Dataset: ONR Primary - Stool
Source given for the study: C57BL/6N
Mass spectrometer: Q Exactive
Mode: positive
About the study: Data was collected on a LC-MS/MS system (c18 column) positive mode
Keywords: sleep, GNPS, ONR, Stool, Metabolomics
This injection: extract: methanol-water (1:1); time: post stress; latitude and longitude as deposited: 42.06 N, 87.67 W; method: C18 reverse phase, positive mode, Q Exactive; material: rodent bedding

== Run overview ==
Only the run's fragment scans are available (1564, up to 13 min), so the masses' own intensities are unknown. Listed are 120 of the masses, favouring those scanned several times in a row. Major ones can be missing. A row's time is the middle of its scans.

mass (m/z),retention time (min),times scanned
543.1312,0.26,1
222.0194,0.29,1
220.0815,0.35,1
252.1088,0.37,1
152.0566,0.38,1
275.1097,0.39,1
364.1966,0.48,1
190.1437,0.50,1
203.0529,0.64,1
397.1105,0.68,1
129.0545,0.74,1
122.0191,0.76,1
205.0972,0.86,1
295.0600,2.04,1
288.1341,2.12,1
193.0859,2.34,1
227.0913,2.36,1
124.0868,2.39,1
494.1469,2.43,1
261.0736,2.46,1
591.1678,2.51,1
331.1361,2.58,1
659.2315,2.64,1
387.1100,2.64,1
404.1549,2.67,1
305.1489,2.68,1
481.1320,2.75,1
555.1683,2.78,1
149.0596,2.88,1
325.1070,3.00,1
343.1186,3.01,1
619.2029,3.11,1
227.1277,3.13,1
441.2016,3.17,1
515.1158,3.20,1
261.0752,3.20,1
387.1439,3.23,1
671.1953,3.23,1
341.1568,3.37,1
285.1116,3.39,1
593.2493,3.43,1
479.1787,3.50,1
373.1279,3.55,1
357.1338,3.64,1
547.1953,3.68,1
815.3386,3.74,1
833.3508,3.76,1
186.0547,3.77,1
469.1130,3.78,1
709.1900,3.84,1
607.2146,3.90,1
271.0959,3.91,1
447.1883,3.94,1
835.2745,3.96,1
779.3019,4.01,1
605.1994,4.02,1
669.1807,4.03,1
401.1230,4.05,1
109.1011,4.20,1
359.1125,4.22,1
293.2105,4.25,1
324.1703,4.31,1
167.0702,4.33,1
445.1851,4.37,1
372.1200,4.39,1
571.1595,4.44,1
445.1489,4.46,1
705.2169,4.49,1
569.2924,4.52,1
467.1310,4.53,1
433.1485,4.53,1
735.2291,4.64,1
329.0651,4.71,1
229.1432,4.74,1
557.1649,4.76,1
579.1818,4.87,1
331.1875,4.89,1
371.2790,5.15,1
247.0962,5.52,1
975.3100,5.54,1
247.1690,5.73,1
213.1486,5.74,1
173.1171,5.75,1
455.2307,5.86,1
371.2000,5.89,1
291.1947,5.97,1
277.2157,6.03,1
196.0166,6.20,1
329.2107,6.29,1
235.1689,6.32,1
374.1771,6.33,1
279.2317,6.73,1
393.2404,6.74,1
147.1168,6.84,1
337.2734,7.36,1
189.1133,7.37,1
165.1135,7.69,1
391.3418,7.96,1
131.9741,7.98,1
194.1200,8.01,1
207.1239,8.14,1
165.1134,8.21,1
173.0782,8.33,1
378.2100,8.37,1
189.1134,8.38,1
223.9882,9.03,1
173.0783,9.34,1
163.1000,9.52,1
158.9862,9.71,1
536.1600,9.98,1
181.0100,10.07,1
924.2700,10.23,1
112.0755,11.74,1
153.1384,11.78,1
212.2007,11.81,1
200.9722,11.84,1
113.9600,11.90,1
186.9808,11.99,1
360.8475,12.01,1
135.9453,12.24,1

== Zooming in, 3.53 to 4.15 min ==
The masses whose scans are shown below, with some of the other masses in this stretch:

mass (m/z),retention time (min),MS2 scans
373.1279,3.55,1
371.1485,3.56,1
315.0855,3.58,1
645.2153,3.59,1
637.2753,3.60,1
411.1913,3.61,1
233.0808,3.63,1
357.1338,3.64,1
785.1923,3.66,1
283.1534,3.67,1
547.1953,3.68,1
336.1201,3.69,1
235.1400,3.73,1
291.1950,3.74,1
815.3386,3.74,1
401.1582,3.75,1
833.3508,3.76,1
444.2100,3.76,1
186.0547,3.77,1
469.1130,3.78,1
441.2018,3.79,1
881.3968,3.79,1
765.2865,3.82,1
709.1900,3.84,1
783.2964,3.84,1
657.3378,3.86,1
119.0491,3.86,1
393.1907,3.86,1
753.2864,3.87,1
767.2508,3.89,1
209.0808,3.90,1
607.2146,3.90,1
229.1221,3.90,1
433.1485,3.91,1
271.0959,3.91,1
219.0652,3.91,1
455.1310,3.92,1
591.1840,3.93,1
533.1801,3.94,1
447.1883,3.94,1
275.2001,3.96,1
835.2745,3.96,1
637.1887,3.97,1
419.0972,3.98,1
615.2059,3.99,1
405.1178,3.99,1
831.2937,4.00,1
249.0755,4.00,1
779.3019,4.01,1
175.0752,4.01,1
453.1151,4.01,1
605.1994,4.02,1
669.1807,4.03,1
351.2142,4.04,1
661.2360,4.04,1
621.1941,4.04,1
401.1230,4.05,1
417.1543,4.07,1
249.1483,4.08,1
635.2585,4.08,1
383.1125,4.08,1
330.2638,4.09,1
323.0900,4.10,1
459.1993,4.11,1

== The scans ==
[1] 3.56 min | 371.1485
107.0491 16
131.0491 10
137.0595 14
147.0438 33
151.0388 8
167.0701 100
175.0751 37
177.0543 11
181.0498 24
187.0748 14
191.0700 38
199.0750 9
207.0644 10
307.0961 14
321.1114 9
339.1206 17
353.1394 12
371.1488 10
Composition C21H23O6+; not identified further.

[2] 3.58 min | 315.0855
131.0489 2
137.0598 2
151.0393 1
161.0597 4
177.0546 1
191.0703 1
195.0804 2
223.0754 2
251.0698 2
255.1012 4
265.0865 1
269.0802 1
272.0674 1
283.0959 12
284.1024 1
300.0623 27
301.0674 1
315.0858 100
Fragments: 251.0698 C16H11O3+, 223.0754 C15H11O2+, 195.0804 C14H11O+, 161.0597 C10H9O2+. Composition C17H15O6+; not identified further.

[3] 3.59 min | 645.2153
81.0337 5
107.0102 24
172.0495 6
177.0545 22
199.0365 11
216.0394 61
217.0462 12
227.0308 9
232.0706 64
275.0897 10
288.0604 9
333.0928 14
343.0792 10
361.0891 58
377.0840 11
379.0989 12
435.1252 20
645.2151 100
Assigned ions: 361.0891 C16H18NaO8+, 177.0545 C10H9O3+, 107.0102 C4H4NaO2+. C30H38NaO14+; most likely C30H38O14 as [M+Na]+. No structure assigned.

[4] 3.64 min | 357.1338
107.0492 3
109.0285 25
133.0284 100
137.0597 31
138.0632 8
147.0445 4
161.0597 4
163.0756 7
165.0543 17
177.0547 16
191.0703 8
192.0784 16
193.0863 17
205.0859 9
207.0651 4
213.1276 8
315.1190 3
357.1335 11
Fragment formulas: 193.0863 C11H13O3+, 177.0547 C10H9O3+, 165.0543 C9H9O3+, 137.0597 C8H9O2+, 133.0284 C8H5O2+, 109.0285 C6H5O2+. Composition C20H21O6+; not identified further.

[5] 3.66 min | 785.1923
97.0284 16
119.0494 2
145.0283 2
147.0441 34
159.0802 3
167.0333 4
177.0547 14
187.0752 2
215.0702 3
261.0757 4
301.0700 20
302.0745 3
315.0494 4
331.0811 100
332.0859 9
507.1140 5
Fragment formulas: 507.1140 C23H23O13+, 331.0811 C17H15O7+, 301.0700 C16H13O6+, 177.0547 C10H9O3+, 147.0441 C9H7O2+, 97.0284 C5H5O2+. C37H37O19+; most likely C37H36O19 as [M+H]+. No structure assigned.

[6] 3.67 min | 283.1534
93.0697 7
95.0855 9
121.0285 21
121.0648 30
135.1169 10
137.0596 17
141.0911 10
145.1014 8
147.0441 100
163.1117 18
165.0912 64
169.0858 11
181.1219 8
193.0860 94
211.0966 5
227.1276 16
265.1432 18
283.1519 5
Fragments: 193.0860 C11H13O3+, 165.0912 C10H13O2+, 147.0441 C9H7O2+, 121.0648 C8H9O+. Composition C15H23O5+; not identified further.

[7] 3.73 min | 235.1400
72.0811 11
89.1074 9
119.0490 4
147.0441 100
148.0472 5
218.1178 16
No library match. No confident formula. By mass alone: 89.1074 C4H13N2+, 72.0811 C4H10N+.

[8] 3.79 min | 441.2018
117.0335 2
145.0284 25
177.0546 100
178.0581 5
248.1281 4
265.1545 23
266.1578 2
Marker ions: 177.0546 feruloyl acylium. Putatively Diferuloyl putrescine (C24H28N2O6, [M+H]+): COc1cc(C=CC(=O)NCCCCNC(=O)C=Cc2ccc(O)c(OC)c2)ccc1O

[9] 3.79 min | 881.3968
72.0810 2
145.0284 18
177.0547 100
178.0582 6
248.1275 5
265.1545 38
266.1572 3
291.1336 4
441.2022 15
Comes out with scan 8, and the two masses fit one molecule, C24H28N2O6, as [M+H]+ there and [2M+H]+ here. That would make the ion C48H57N4O12+.

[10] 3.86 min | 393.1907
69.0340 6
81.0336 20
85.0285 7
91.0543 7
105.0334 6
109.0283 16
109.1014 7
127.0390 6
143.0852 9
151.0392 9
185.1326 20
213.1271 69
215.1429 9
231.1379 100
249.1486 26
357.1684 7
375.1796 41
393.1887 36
Peaks explained: 375.1796 C21H27O6+, 249.1486 C15H21O3+, 231.1379 C15H19O2+, 213.1271 C15H17O+. Composition C21H29O7+; not identified further.

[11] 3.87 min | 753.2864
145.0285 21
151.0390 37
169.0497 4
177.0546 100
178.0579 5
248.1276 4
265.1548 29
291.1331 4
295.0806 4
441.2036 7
C38H45N2O14+; most likely C38H44N2O14 as [M+H]+. No structure assigned.
Possible structures for C38H44N2O14 [M+H]+ (probability): 0.17 COc1cc(C=CC(=O)NCCCCNC(=O)C=Cc2ccc(OC3OC(COC(=O)c4ccc(O)c(OC)c4)C(O)C(O)C3O)c(OC)c2)ccc1O (in silico); 0.83 none of these

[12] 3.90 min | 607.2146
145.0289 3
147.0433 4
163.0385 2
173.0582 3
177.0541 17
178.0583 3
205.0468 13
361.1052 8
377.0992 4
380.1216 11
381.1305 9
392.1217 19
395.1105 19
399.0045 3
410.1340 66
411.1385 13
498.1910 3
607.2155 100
C31H36NaO11+; most likely C31H36O11 as [M+Na]+. No structure assigned.
Possible structures for C31H36O11 [M+Na]+ (probability): 0.47 buddlenol B, COc1cc(C(O)C(CO)Oc2c(OC)cc(C3Oc4c(OC)cc(C=CCO)cc4C3CO)cc2OC)ccc1O; 0.53 none of these

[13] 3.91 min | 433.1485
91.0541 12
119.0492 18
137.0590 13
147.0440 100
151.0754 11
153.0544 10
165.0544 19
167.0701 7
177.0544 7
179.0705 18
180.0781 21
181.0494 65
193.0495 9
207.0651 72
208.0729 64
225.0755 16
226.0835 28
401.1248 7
C22H25O9+; most likely C22H24O9 as [M+H]+. No structure assigned.
Possible structures for C22H24O9 [M+H]+ (probability): 0.16 COc1cc(C(=O)C(CO)Oc2c(OC)cc(C=CC=O)cc2OC)cc(OC)c1O (in silico); 0.06 COc1cc(C(C)=O)ccc1OC(CO)C(=O)c1cc(OC)c(OC(C)=O)c(OC)c1; 0.78 none of these

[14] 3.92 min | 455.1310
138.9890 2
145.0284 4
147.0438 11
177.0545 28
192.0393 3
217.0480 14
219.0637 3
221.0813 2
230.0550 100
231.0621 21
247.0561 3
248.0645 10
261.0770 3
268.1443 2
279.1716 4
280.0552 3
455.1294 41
Comes out with scan 13, and the two masses fit one molecule, C22H24O9, as [M+H]+ there and [M+Na]+ here. So this ion is probably C22H24NaO9+.
Possible structures for C22H24O9 [M+Na]+ (probability): 0.15 COc1cc(C(=O)C(CO)Oc2c(OC)cc(C=CC=O)cc2OC)cc(OC)c1O (in silico); 0.07 COC(=O)C=Cc1ccc(OC(CO)C(=O)c2cc(OC)c(O)c(OC)c2)c(OC)c1 (in silico); 0.78 none of these

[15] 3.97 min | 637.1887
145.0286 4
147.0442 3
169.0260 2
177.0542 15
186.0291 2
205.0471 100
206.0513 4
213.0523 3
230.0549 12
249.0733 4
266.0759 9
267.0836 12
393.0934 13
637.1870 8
Peaks explained: 393.0934 C20H18NaO7+, 267.0836 C11H16NaO6+, 205.0471 C9H10NaO4+, 177.0542 C10H9O3+. C31H34NaO13+; most likely C31H34O13 as [M+Na]+. No structure assigned.

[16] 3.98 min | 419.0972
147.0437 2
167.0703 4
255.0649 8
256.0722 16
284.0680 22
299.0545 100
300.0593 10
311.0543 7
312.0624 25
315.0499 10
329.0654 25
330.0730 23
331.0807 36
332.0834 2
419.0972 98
Assigned product ions: 331.0807 C17H15O7+, 329.0654 C17H13O7+, 315.0499 C16H11O7+, 299.0545 C16H11O6+. Composition C20H19O10+; not identified further.

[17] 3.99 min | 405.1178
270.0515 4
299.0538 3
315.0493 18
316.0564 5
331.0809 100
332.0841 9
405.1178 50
Fragment formulas: 331.0809 C17H15O7+, 315.0493 C16H11O7+. C20H21O9+; most likely C20H20O9 as [M+H]+. No structure assigned.

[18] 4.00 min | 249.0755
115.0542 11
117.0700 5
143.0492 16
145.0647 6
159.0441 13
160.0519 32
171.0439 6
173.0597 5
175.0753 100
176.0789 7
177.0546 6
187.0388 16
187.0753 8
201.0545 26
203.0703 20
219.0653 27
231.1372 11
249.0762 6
Fragment formulas: 219.0653 C12H11O4+, 203.0703 C12H11O3+, 201.0545 C12H9O3+, 175.0753 C11H11O2+. Composition C13H13O5+; not identified further.

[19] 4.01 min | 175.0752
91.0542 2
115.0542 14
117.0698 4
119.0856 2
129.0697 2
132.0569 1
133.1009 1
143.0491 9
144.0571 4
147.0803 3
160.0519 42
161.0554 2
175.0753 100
Assigned ions: 143.0491 C10H7O+, 115.0542 C9H7+. Composition C11H11O2+; not identified further.

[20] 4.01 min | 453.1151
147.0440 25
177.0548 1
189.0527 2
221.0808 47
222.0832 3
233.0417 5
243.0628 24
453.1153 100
Fragments: 243.0628 C12H12NaO4+, 233.0417 C10H10NaO5+, 221.0808 C12H13O4+, 147.0440 C9H7O2+. C22H22NaO9+; most likely C22H22O9 as [M+Na]+. No structure assigned.

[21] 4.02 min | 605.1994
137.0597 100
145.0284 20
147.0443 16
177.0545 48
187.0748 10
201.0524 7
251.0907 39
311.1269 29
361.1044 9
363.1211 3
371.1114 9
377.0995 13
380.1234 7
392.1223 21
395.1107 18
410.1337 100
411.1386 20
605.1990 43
Peaks explained: 311.1269 C19H19O4+, 251.0907 C13H15O5+, 177.0545 C10H9O3+, 137.0597 C8H9O2+. C31H34NaO11+; most likely C31H34O11 as [M+Na]+. No structure assigned.

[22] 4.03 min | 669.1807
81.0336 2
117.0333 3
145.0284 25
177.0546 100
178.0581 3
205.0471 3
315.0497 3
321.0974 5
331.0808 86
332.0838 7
Fragment formulas: 331.0808 C17H15O7+, 177.0546 C10H9O3+. Composition C33H33O15+; not identified further. Likely class: Flavonoids.

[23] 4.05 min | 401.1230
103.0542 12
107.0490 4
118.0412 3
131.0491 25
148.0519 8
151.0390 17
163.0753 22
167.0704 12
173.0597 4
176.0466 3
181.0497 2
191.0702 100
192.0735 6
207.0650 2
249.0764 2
Fragment formulas: 191.0702 C11H11O3+, 163.0753 C10H11O2+, 151.0390 C8H7O3+, 131.0491 C9H7O+. C21H21O8+; most likely C21H20O8 as [M+H]+. No structure assigned.

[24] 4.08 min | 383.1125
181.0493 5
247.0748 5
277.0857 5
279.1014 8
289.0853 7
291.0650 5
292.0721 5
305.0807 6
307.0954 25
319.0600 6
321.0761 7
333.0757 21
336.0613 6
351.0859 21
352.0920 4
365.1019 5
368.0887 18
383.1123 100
Assigned product ions: 351.0859 C20H15O6+, 333.0757 C20H13O5+, 307.0954 C19H15O4+. Composition C21H19O7+; not identified further.

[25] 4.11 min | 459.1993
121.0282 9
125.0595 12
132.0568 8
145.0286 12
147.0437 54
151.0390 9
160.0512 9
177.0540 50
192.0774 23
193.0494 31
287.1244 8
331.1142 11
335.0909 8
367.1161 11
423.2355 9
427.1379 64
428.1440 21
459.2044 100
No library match. No confident formula. By mass alone: 125.0595 C7H9O2+.

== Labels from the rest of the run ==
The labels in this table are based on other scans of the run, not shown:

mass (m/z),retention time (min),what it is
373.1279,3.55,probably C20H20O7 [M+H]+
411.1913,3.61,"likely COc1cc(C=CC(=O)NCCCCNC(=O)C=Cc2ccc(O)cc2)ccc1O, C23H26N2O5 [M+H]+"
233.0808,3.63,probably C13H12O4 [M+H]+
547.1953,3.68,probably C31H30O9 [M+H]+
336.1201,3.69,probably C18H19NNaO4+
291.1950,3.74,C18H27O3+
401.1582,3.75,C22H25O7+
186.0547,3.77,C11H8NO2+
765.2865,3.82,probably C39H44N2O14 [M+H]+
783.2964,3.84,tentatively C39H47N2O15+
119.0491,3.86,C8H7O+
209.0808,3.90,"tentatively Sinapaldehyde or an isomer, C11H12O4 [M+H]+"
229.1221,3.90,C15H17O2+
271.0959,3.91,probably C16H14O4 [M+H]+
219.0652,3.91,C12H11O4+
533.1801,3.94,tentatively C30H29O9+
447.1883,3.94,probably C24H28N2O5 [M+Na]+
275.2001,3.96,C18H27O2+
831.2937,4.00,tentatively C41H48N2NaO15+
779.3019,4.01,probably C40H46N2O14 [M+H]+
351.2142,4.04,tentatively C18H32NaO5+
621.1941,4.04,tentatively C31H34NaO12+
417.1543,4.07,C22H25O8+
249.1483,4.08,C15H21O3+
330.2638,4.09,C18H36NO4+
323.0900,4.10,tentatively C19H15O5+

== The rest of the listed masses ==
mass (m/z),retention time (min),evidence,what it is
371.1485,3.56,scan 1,C21H23O6+
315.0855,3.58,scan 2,C17H15O6+
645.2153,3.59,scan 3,probably C30H38O14 [M+Na]+
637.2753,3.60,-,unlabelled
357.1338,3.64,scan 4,C20H21O6+
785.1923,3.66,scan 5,probably C37H36O19 [M+H]+
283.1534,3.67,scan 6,C15H23O5+
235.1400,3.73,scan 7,unlabelled
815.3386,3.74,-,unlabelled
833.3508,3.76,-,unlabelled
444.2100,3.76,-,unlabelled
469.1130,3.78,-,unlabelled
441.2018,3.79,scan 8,"putatively Diferuloyl putrescine, C24H28N2O6 [M+H]+"
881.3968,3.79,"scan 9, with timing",probably [2M+H]+ of the molecule that gives 441.2018 (putatively Diferuloyl putrescine)
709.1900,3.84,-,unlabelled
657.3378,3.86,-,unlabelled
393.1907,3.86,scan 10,C21H29O7+
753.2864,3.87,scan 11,probably C38H44N2O14 [M+H]+
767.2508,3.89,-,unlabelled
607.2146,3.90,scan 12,probably C31H36O11 [M+Na]+
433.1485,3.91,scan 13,probably C22H24O9 [M+H]+
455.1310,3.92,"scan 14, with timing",probably [M+Na]+ of the molecule that gives 433.1485 (C22H24O9)
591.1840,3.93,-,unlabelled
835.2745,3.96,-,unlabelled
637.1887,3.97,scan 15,probably C31H34O13 [M+Na]+
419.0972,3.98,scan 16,C20H19O10+
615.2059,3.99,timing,probably [M+H]+ of the molecule that gives 637.1887 (C31H34O13)
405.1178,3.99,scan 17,probably C20H20O9 [M+H]+
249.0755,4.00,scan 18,C13H13O5+
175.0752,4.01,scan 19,C11H11O2+
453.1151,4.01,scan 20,probably C22H22O9 [M+Na]+
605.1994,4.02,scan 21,probably C31H34O11 [M+Na]+
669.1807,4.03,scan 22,C33H33O15+
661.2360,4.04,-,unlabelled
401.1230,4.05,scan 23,probably C21H20O8 [M+H]+
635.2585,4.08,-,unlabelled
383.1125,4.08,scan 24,C21H19O7+
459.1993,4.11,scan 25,unlabelled

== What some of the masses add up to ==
- At 3.79 min, 2 masses probably come from one molecule, putatively Diferuloyl putrescine (C24H28N2O6): 441.2018 [M+H]+ and 881.3968 [2M+H]+.
- At 3.91 min, 2 masses probably come from one molecule, C22H24O9: 433.1485 [M+H]+ and 455.1310 [M+Na]+.
- At 3.97 min, 2 masses probably come from one molecule, C31H34O13: 637.1887 [M+Na]+ and 615.2059 [M+H]+.